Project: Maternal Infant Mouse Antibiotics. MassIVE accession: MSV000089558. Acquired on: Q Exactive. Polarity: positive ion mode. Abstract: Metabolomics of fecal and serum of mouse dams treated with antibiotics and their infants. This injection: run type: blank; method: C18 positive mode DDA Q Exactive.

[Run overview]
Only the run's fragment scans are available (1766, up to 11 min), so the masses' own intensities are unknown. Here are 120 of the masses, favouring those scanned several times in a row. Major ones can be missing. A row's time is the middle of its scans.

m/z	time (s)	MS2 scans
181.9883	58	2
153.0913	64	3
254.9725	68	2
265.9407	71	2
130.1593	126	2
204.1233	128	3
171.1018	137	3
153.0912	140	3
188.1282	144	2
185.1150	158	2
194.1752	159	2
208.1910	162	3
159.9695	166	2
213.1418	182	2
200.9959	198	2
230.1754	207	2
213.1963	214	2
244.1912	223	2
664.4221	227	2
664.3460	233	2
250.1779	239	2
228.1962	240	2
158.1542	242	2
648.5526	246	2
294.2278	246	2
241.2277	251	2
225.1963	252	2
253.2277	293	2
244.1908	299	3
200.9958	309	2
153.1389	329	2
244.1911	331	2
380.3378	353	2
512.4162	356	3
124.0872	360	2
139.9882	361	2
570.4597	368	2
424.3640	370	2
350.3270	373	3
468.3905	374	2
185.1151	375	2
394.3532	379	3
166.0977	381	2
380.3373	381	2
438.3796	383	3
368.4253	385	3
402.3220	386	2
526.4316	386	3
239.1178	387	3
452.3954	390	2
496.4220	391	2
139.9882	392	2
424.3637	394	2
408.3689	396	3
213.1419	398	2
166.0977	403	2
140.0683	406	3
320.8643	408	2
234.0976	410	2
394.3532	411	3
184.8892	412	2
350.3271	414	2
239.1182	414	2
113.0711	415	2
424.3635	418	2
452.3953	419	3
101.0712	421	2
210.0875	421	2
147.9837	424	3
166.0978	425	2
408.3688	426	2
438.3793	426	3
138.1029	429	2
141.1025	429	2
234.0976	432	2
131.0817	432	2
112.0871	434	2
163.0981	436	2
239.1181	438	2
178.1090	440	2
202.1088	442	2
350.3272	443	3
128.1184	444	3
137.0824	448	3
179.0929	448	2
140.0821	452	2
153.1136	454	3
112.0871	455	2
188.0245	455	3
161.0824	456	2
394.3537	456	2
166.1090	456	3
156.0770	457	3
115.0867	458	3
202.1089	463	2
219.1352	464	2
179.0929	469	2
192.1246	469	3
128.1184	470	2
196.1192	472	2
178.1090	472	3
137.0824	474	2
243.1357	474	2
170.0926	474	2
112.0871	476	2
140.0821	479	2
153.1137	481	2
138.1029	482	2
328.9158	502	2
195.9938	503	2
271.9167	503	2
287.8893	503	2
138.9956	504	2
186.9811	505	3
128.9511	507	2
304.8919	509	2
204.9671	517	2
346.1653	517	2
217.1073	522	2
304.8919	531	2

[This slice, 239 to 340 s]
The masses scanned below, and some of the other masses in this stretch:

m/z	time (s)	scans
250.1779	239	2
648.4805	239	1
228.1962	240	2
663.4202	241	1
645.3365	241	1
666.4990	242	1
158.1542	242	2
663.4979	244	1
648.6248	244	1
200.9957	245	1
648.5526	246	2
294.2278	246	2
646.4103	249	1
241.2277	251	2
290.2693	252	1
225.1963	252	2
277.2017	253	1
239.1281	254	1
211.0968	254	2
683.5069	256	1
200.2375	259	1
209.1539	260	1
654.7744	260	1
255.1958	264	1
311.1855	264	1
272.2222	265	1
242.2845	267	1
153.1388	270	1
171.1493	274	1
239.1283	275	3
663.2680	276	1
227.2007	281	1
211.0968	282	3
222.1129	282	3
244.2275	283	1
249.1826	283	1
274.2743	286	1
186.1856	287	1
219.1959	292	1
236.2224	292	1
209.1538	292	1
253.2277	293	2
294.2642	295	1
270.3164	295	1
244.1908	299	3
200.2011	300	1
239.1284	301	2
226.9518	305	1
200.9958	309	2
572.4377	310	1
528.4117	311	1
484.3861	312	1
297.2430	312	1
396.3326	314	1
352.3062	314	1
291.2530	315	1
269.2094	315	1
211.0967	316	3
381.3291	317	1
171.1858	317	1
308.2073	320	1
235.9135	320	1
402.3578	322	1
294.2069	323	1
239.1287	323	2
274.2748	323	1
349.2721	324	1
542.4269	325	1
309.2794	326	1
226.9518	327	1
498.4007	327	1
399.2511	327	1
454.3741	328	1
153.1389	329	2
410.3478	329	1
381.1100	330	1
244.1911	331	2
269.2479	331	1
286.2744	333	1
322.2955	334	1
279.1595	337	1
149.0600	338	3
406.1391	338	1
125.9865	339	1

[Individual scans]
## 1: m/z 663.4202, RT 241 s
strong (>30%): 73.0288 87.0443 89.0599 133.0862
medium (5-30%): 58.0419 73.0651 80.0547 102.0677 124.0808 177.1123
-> Fragments with one fitting formula: 89.0599 C4H9O2+, 87.0443 C4H7O2+, 73.0288 C3H5O2+. Possible markers: 89.0599 (polyethylene glycol unit). Formula: undetermined. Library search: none.

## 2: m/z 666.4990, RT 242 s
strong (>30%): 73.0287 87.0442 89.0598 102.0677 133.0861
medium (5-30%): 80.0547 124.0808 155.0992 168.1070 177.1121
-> Fragments with one fitting formula: 89.0598 C4H9O2+, 87.0442 C4H7O2+, 73.0287 C3H5O2+. Possible markers: 89.0598 (polyethylene glycol unit). Formula: undetermined. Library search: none.

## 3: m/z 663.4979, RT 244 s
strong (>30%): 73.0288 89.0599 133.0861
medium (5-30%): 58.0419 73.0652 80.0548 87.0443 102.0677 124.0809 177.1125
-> Tentative composition C36H72O8P+.
Peak assignments: 87.0443: C4H7O2+; 73.0652: C4H9O+; 73.0288: C3H5O2+

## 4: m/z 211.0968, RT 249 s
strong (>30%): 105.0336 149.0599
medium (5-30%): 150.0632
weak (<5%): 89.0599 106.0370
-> Likely formula C11H14O4 ([M+H]+, ion C11H15O4+).
Peak assignments: 149.0599: C9H9O2+; 105.0336: C7H5O+
Possible structures for C11H14O4 [M+H]+ (probability): 2-(2-Hydroxyethoxy)ethyl benzoate, O=C(OCCOCCO)c1ccccc1 (0.57); not listed (0.43)

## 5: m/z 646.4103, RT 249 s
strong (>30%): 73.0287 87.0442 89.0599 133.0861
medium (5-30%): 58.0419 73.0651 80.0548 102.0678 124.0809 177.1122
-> Fragments with one fitting formula: 89.0599 C4H9O2+, 87.0442 C4H7O2+, 73.0287 C3H5O2+. Possible markers: 89.0599 (polyethylene glycol unit). Tentative formulas, best first: C33H61NO9P+ 0.10. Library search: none.

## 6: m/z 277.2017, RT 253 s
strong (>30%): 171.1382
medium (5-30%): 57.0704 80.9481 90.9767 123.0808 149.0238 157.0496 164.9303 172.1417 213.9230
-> Likely formula C14H28O5 ([M+H]+, ion C14H29O5+). Class: Fatty Acyls. A better scan would help confirm this.
Peak assignments: 171.1382: C10H19O2+; 123.0808: C8H11O+; 57.0704: C4H9+
Possible structures for C14H28O5 [M+H]+ (probability): 2-[2-(2-hydroxyethoxy)ethoxy]ethyl octanoate, CCCCCCCC(=O)OCCOCCOCCO (0.15); 2-[2-(2-hydroxyethoxy)ethoxy]ethyl 2-ethylhexanoate, CCCCC(CC)C(=O)OCCOCCOCCO (0.10); 2-[2-(2-hydroxyethoxy)ethoxy]ethyl 2-propylpentanoate, CCCC(CCC)C(=O)OCCOCCOCCO (0.06); not listed (0.69)

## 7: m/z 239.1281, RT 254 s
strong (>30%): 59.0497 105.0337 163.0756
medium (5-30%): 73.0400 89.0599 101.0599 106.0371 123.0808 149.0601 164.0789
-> Likely formula C13H18O4 ([M+H]+, ion C13H19O4+).
Peak assignments: 163.0756: C10H11O2+; 149.0601: C9H9O2+; 123.0808: C8H11O+; 105.0337: C7H5O+; 101.0599: C5H9O2+; 89.0599: C4H9O2+; 59.0497: C3H7O+
Possible structures for C13H18O4 [M+H]+ (probability): 2-[2-(2-methoxyethoxy)ethoxy]-1-phenylethanone, COCCOCCOCC(=O)c1ccccc1 (0.14); 1-(2-hydroxypropoxy)propan-2-yl benzoate, CC(O)COCC(C)OC(=O)c1ccccc1 (0.09); not listed (0.77)

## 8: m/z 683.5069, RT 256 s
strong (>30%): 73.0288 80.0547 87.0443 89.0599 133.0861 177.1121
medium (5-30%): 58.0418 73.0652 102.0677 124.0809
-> Fragments with one fitting formula: 89.0599 C4H9O2+, 87.0443 C4H7O2+, 73.0288 C3H5O2+. Possible markers: 89.0599 (polyethylene glycol unit). Formula: undetermined. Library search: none.

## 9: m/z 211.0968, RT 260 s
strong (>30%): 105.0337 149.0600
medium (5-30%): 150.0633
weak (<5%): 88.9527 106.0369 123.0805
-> Likely formula C11H14O4 ([M+H]+, ion C11H15O4+). Class: Benzene and substituted derivatives.
Peak assignments: 149.0600: C9H9O2+; 105.0337: C7H5O+
Possible structures for C11H14O4 [M+H]+ (probability): 2-(2-Hydroxyethoxy)ethyl benzoate, O=C(OCCOCCO)c1ccccc1 (0.56); not listed (0.44)

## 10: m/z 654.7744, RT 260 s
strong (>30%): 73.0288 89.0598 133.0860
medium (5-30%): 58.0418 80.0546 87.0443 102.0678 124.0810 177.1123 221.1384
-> Fragments with one fitting formula: 89.0598 C4H9O2+, 87.0443 C4H7O2+, 73.0288 C3H5O2+. Possible markers: 89.0598 (polyethylene glycol unit). Formula: undetermined. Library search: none.

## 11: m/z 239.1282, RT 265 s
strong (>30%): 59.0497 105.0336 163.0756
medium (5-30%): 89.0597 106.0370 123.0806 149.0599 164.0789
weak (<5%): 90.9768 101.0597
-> Likely formula C13H18O4 ([M+H]+, ion C13H19O4+).
Peak assignments: 163.0756: C10H11O2+; 149.0599: C9H9O2+; 123.0806: C8H11O+; 105.0336: C7H5O+; 101.0597: C5H9O2+; 89.0597: C4H9O2+; 59.0497: C3H7O+
Possible structures for C13H18O4 [M+H]+ (probability): 2-[2-(2-methoxyethoxy)ethoxy]-1-phenylethanone, COCCOCCOCC(=O)c1ccccc1 (0.14); 1-(2-hydroxypropoxy)propan-2-yl benzoate, CC(O)COCC(C)OC(=O)c1ccccc1 (0.09); not listed (0.77)

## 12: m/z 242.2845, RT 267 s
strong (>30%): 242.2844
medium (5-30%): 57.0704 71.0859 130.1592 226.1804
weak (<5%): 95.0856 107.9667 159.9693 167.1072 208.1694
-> Ion formula C16H36N+; adduct and structure open. Class: Organonitrogen compounds.
Peak assignments: 242.2844: C16H36N+ precursor; 130.1592: C8H20N+; 71.0859: C5H11+; 57.0704: C4H9+

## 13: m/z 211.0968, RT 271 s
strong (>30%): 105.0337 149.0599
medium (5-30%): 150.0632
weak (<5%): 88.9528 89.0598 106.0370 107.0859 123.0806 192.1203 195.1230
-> Likely formula C11H14O4 ([M+H]+, ion C11H15O4+). Class: Benzene and substituted derivatives.
Peak assignments: 149.0599: C9H9O2+; 105.0337: C7H5O+; 89.0598: C4H9O2+
Possible structures for C11H14O4 [M+H]+ (probability): 2-(2-Hydroxyethoxy)ethyl benzoate, O=C(OCCOCCO)c1ccccc1 (0.56); not listed (0.44)

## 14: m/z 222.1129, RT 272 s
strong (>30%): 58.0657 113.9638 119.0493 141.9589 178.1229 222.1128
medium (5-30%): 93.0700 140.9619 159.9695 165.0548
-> Ion formula C12H16NO3+; adduct and structure open.
Peak assignments: 222.1128: C12H16NO3+ precursor; 178.1229: C11H16NO+; 165.0548: C9H9O3+; 119.0493: C8H7O+; 93.0700: C7H9+; 58.0657: C3H8N+

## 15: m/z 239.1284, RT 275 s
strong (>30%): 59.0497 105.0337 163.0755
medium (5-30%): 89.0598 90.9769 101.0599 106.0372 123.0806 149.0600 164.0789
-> Likely formula C13H18O4 ([M+H]+, ion C13H19O4+).
Peak assignments: 163.0755: C10H11O2+; 149.0600: C9H9O2+; 123.0806: C8H11O+; 105.0337: C7H5O+; 101.0599: C5H9O2+; 89.0598: C4H9O2+; 59.0497: C3H7O+
Possible structures for C13H18O4 [M+H]+ (probability): 2-[2-(2-methoxyethoxy)ethoxy]-1-phenylethanone, COCCOCCOCC(=O)c1ccccc1 (0.14); 1-(2-hydroxypropoxy)propan-2-yl benzoate, CC(O)COCC(C)OC(=O)c1ccccc1 (0.09); not listed (0.77)

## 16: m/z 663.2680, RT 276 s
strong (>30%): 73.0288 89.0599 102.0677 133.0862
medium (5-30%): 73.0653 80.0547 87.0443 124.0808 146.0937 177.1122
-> Fragments with one fitting formula: 89.0599 C4H9O2+, 87.0443 C4H7O2+, 73.0288 C3H5O2+. Possible markers: 89.0599 (polyethylene glycol unit). Tentative formulas, best first: C33H43O14+ 0.19. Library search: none.

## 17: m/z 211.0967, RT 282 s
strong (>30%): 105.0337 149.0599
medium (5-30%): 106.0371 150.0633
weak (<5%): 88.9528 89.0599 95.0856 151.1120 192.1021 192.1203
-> Likely formula C11H14O4 ([M+H]+, ion C11H15O4+). Class: Benzene and substituted derivatives.
Peak assignments: 149.0599: C9H9O2+; 105.0337: C7H5O+
Possible structures for C11H14O4 [M+H]+ (probability): 2-(2-Hydroxyethoxy)ethyl benzoate, O=C(OCCOCCO)c1ccccc1 (0.56); not listed (0.44)

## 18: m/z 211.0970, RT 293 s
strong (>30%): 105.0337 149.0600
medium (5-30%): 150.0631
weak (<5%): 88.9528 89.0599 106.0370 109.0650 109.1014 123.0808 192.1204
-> Likely formula C11H14O4 ([M+H]+, ion C11H15O4+). Class: Benzene and substituted derivatives.
Peak assignments: 149.0600: C9H9O2+; 105.0337: C7H5O+; 89.0599: C4H9O2+
Possible structures for C11H14O4 [M+H]+ (probability): 2-(2-Hydroxyethoxy)ethyl benzoate, O=C(OCCOCCO)c1ccccc1 (0.56); not listed (0.44)

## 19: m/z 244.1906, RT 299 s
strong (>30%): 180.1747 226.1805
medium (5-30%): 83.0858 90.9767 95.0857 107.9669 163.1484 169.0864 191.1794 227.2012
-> Likely formula C13H25NO3 ([M+H]+, ion C13H26NO3+).
Peak assignments: 226.1805: C13H24NO2+; 180.1747: C12H22N+; 163.1484: C12H19+; 95.0857: C7H11+; 83.0858: C6H11+

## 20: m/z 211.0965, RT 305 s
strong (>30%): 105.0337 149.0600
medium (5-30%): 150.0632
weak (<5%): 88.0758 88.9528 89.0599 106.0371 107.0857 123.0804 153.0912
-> Likely formula C11H14O4 ([M+H]+, ion C11H15O4+). Class: Benzene and substituted derivatives.
Peak assignments: 149.0600: C9H9O2+; 105.0337: C7H5O+; 89.0599: C4H9O2+
Possible structures for C11H14O4 [M+H]+ (probability): 2-(2-Hydroxyethoxy)ethyl benzoate, O=C(OCCOCCO)c1ccccc1 (0.55); not listed (0.45)

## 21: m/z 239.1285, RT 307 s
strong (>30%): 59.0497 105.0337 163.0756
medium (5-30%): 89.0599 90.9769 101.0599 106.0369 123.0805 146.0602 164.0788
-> Likely formula C13H18O4 ([M+H]+, ion C13H19O4+).
Peak assignments: 163.0756: C10H11O2+; 123.0805: C8H11O+; 105.0337: C7H5O+; 101.0599: C5H9O2+; 89.0599: C4H9O2+; 59.0497: C3H7O+
Possible structures for C13H18O4 [M+H]+ (probability): 2-[2-(2-methoxyethoxy)ethoxy]-1-phenylethanone, COCCOCCOCC(=O)c1ccccc1 (0.14); 1-(2-hydroxypropoxy)propan-2-yl benzoate, CC(O)COCC(C)OC(=O)c1ccccc1 (0.09); not listed (0.77)

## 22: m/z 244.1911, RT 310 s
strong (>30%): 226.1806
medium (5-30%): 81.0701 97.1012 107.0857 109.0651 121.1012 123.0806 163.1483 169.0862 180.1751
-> Likely formula C13H25NO3 ([M+H]+, ion C13H26NO3+). Class: Fatty Acyls.
Peak assignments: 226.1806: C13H24NO2+; 180.1751: C12H22N+; 163.1483: C12H19+; 123.0806: C8H11O+; 121.1012: C9H13+; 109.0651: C7H9O+; 107.0857: C8H11+; 97.1012: C7H13+; 81.0701: C6H9+
Possible structures for C13H25NO3 [M+H]+ (probability): 13-amino-13-oxotridecanoic acid, NC(=O)CCCCCCCCCCCC(=O)O (in silico) (0.21); not listed (0.79)

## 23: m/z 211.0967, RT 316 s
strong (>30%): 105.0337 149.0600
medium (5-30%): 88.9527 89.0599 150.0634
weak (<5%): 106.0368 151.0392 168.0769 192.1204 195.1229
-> Likely formula C11H14O4 ([M+H]+, ion C11H15O4+). Class: Benzene and substituted derivatives.
Peak assignments: 151.0392: C8H7O3+; 149.0600: C9H9O2+; 105.0337: C7H5O+; 89.0599: C4H9O2+
Possible structures for C11H14O4 [M+H]+ (probability): 2-(2-Hydroxyethoxy)ethyl benzoate, O=C(OCCOCCO)c1ccccc1 (0.55); not listed (0.45)

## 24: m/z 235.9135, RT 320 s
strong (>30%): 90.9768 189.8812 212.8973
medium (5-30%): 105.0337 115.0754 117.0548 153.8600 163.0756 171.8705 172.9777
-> Formula: undetermined. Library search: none.

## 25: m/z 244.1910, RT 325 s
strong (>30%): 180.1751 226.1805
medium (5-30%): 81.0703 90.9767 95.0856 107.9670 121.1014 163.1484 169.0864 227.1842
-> Likely formula C13H25NO3 ([M+H]+, ion C13H26NO3+). Class: Fatty Acyls.
Peak assignments: 226.1805: C13H24NO2+; 180.1751: C12H22N+; 163.1484: C12H19+; 121.1014: C9H13+; 95.0856: C7H11+; 81.0703: C6H9+
Possible structures for C13H25NO3 [M+H]+ (probability): 13-amino-13-oxotridecanoic acid, NC(=O)CCCCCCCCCCCC(=O)O (in silico) (0.13); N-Undecanoylglycine, CCCCCCCCCCC(=O)NCC(=O)O (0.05); not listed (0.82)

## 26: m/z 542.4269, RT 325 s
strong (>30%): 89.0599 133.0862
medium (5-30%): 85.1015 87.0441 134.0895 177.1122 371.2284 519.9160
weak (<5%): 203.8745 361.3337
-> Likely formula C27H56O9 ([M+NH4]+, ion C27H60NO9+). Class: Organooxygen compounds.
Peak assignments: 371.2284: C16H35O9+; 361.3337: C21H45O4+; 177.1122: C8H17O4+; 133.0862: C6H13O3+; 89.0599: C4H9O2+; 87.0441: C4H7O2+; 85.1015: C6H13+
Possible structures for C27H56O9 [M+NH4]+ (probability): CCCCCCCCCCCOCCOCCOCCOCCOCCOCCOCCOCCO (0.18); CCCCCCCCCC(C)OCCOCCOCCOCCOCCOCCOCCOCCO (in silico) (0.10); CCCCCCCCC(CC)OCCOCCOCCOCCOCCOCCOCCOCCO (in silico) (0.04); not listed (0.68)

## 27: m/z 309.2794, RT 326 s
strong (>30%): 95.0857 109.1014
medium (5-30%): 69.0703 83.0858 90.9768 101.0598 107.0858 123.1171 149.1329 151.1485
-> Ion formula C20H37O2+; adduct and structure open.
Peak assignments: 151.1485: C11H19+; 149.1329: C11H17+; 123.1171: C9H15+; 109.1014: C8H13+; 107.0858: C8H11+; 101.0598: C5H9O2+; 95.0857: C7H11+; 83.0858: C6H11+; 69.0703: C5H9+

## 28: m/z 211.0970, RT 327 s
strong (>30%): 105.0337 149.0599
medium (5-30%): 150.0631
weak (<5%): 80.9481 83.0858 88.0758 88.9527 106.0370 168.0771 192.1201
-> Likely formula C11H14O4 ([M+H]+, ion C11H15O4+). Class: Benzene and substituted derivatives.
Peak assignments: 149.0599: C9H9O2+; 105.0337: C7H5O+
Possible structures for C11H14O4 [M+H]+ (probability): 2-(2-Hydroxyethoxy)ethyl benzoate, O=C(OCCOCCO)c1ccccc1 (0.55); not listed (0.45)

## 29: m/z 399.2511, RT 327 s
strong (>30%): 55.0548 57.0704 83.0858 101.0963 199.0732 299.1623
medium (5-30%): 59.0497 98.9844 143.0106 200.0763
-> [M+H]+ of C18H39O7P: Tri(butoxyethyl)phosphate, CCCCOCCOP(=O)(OCCOCCCC)OCCOCCCC. Class: Organic phosphoric acids and derivatives.
Peak assignments: 299.1623: C12H28O6P+; 199.0732: C6H16O5P+; 143.0106: C2H8O5P+; 101.0963: C6H13O+; 98.9844: H4O4P+; 83.0858: C6H11+; 59.0497: C3H7O+; 57.0704: C4H9+; 55.0548: C4H7+
Possible structures for C18H39O7P [M+H]+ (probability): Tri(butoxyethyl)phosphate, CCCCOCCOP(=O)(OCCOCCCC)OCCOCCCC (0.96); not listed (0.04)

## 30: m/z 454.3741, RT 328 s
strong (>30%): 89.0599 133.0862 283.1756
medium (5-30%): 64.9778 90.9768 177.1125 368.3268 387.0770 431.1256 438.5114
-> Likely formula C23H48O7 ([M+NH4]+, ion C23H52NO7+). Class: Organooxygen compounds.
Peak assignments: 283.1756: C12H27O7+; 177.1125: C8H17O4+; 133.0862: C6H13O3+; 89.0599: C4H9O2+
Possible structures for C23H48O7 [M+NH4]+ (probability): CCCCCCCCCCCOCCOCCOCCOCCOCCOCCO (0.13); CCCCCCCCCC(C)OCCOCCOCCOCCOCCOCCO (in silico) (0.11); CCCCCCC(CCCC)OCCOCCOCCOCCOCCOCCO (0.03); CCCCCCCCC(CC)OCCOCCOCCOCCOCCOCCO (in silico) (0.03); not listed (0.70)

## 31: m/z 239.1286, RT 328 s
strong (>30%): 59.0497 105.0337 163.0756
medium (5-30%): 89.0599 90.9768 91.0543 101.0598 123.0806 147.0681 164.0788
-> Likely formula C13H18O4 ([M+H]+, ion C13H19O4+).
Peak assignments: 163.0756: C10H11O2+; 123.0806: C8H11O+; 105.0337: C7H5O+; 101.0598: C5H9O2+; 91.0543: C7H7+; 89.0599: C4H9O2+; 59.0497: C3H7O+
Possible structures for C13H18O4 [M+H]+ (probability): 2-[2-(2-methoxyethoxy)ethoxy]-1-phenylethanone, COCCOCCOCC(=O)c1ccccc1 (0.14); 1-(2-hydroxypropoxy)propan-2-yl benzoate, CC(O)COCC(C)OC(=O)c1ccccc1 (0.09); not listed (0.77)

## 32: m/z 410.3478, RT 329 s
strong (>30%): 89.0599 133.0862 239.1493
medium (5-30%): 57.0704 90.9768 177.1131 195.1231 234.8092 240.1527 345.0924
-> Likely formula C21H44O6 ([M+NH4]+, ion C21H48NO6+). Class: Organooxygen compounds.
Peak assignments: 239.1493: C10H23O6+; 195.1231: C8H19O5+; 57.0704: C4H9+
Possible structures for C21H44O6 [M+NH4]+ (probability): 2-[2-[2-[2-(2-undecoxyethoxy)ethoxy]ethoxy]ethoxy]ethanol, CCCCCCCCCCCOCCOCCOCCOCCOCCO (0.43); CCCCCCCCCC(C)OCCOCCOCCOCCOCCO (0.19); CCCCCCCCC(CC)OCCOCCOCCOCCOCCO (0.06); not listed (0.32)

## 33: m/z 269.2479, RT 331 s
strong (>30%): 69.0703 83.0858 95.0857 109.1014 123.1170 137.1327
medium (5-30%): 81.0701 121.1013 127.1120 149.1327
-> Ion formula C17H33O2+; adduct and structure open.
Peak assignments: 137.1327: C10H17+; 127.1120: C8H15O+; 123.1170: C9H15+; 121.1013: C9H13+; 109.1014: C8H13+; 95.0857: C7H11+; 83.0858: C6H11+; 81.0701: C6H9+; 69.0703: C5H9+

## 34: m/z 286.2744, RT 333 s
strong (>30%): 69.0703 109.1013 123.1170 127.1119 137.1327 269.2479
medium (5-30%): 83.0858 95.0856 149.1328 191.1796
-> Likely formula C17H32O2 ([M+NH4]+, ion C17H36NO2+).
Peak assignments: 269.2479: C17H33O2+; 191.1796: C14H23+; 149.1328: C11H17+; 137.1327: C10H17+; 127.1119: C8H15O+; 123.1170: C9H15+; 109.1013: C8H13+; 95.0856: C7H11+; 83.0858: C6H11+; 69.0703: C5H9+

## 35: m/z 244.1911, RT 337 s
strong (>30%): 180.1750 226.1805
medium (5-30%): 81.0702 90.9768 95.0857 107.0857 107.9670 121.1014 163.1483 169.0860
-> Likely formula C13H25NO3 ([M+H]+, ion C13H26NO3+).
Peak assignments: 226.1805: C13H24NO2+; 180.1750: C12H22N+; 163.1483: C12H19+; 121.1014: C9H13+; 107.0857: C8H11+; 95.0857: C7H11+; 81.0702: C6H9+
Possible structures for C13H25NO3 [M+H]+ (probability): 12-formamidododecanoic acid, O=CNCCCCCCCCCCCC(=O)O (0.21); 13-amino-8-oxotridecanoic acid, NCCCCCC(=O)CCCCCCC(=O)O (0.04); N-Undecanoylglycine, CCCCCCCCCCC(=O)NCC(=O)O (0.03); not listed (0.72)

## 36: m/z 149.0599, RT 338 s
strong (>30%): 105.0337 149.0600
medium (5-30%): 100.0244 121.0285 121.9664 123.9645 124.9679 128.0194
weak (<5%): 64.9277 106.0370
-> Likely formula C9H8O2 ([M+H]+, ion C9H9O2+).
Peak assignments: 149.0600: C9H9O2+ precursor; 121.0285: C7H5O2+; 105.0337: C7H5O+
Possible structures for C9H8O2 [M+H]+ (probability): Vinyl benzoate, C=COC(=O)c1ccccc1 (0.46); not listed (0.54)

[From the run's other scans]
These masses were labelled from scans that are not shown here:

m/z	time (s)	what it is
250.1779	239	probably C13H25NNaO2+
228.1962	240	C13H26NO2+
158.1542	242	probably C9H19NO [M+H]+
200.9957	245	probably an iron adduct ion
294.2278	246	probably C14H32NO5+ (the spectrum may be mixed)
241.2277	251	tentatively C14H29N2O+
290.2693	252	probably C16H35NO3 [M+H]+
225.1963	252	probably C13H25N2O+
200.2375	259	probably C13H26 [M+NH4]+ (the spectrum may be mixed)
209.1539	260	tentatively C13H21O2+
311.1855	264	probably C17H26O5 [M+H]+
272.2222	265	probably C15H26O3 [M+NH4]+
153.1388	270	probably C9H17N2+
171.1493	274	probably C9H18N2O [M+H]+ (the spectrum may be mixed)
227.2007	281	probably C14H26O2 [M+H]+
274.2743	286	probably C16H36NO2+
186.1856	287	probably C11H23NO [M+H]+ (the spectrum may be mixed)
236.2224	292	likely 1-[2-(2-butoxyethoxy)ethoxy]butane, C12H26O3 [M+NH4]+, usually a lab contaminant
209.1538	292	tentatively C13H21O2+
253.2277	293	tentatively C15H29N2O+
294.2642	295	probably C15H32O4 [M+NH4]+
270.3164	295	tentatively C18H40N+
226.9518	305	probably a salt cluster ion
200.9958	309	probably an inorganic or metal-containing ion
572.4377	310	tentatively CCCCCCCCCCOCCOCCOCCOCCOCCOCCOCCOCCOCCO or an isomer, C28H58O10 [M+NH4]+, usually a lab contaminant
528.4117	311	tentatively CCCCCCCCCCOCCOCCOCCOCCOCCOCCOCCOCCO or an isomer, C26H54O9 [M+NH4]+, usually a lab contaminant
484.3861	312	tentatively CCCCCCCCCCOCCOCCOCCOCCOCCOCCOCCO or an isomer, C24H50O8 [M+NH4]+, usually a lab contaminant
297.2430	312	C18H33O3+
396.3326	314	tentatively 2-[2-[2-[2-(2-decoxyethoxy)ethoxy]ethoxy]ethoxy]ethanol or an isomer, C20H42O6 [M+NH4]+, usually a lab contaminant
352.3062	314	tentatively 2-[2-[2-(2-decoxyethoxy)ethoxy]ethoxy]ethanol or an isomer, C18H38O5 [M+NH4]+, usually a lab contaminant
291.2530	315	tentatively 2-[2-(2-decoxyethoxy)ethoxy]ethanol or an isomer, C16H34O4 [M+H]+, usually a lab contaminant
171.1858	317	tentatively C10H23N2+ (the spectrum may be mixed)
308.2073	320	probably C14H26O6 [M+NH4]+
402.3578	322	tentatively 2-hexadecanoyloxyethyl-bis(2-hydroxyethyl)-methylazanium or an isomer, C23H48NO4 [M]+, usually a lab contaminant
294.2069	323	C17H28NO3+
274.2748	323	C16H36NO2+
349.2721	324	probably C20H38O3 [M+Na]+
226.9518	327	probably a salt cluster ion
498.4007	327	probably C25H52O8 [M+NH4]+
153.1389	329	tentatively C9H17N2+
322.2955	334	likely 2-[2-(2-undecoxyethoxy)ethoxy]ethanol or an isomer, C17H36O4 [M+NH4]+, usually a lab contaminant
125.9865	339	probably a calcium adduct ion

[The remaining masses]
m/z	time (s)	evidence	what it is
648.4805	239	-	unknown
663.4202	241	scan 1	unknown
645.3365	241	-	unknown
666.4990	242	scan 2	unknown
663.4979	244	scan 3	tentatively C36H72O8P+
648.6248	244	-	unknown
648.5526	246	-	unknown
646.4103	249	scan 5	unknown
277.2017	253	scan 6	probably C14H28O5 [M+H]+
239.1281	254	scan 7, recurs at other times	probably C13H18O4 [M+H]+ (perhaps background, or a peak's tail)
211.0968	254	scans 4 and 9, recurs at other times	probably C11H14O4 [M+H]+ (perhaps background, or a peak's tail)
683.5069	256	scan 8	unknown
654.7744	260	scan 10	unknown
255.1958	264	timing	probably [M+H]+ of the molecule that gives 272.2222 (C15H26O3)
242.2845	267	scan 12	C16H36N+
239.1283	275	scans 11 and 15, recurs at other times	probably C13H18O4 [M+H]+ (perhaps background, or a peak's tail)
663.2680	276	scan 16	unknown
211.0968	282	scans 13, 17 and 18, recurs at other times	probably C11H14O4 [M+H]+ (perhaps background, or a peak's tail)
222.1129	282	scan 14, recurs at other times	C12H16NO3+ (perhaps background, or a peak's tail)
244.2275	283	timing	probably [M+NH4]+ of the molecule that gives 227.2007 (C14H26O2)
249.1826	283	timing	probably [M+Na]+ of the molecule that gives 227.2007 (C14H26O2)
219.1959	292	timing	probably [M+H]+ of the molecule that gives 236.2224 (likely 1-[2-(2-butoxyethoxy)ethoxy]butane), usually a lab contaminant
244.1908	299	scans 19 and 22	probably C13H25NO3 [M+H]+
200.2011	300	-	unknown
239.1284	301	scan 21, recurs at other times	probably C13H18O4 [M+H]+ (perhaps background, or a peak's tail)
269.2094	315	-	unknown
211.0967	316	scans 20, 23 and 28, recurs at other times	probably C11H14O4 [M+H]+ (perhaps background, or a peak's tail)
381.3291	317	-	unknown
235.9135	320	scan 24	unknown
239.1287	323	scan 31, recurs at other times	probably C13H18O4 [M+H]+ (perhaps background, or a peak's tail)
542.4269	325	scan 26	probably C27H56O9 [M+NH4]+
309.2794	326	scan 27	C20H37O2+
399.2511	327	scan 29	Tri(butoxyethyl)phosphate, C18H39O7P [M+H]+, usually a lab contaminant
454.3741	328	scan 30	probably C23H48O7 [M+NH4]+
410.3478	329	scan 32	probably C21H44O6 [M+NH4]+
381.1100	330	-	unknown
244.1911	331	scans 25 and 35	probably C13H25NO3 [M+H]+
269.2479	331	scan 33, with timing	probably [M+H]+ of the molecule that gives 286.2744 (C17H32O2)
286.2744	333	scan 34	probably C17H32O2 [M+NH4]+
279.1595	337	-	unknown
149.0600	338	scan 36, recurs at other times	probably C9H8O2 [M+H]+ (perhaps background, or a peak's tail)
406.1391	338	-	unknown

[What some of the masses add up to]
- At 265 s, 2 masses probably come from one molecule, C15H26O3: 272.2222 [M+NH4]+ and 255.1958 [M+H]+.
- At 281 s, 3 masses probably come from one molecule, C14H26O2: 227.2007 [M+H]+, 249.1826 [M+Na]+ and 244.2275 [M+NH4]+.
- At 292 s, 2 masses probably come from one molecule, likely 1-[2-(2-butoxyethoxy)ethoxy]butane (C12H26O3), usually a lab contaminant: 236.2224 [M+NH4]+ and 219.1959 [M+H]+.
- At 333 s, 2 masses probably come from one molecule, C17H32O2: 286.2744 [M+NH4]+ and 269.2479 [M+H]+.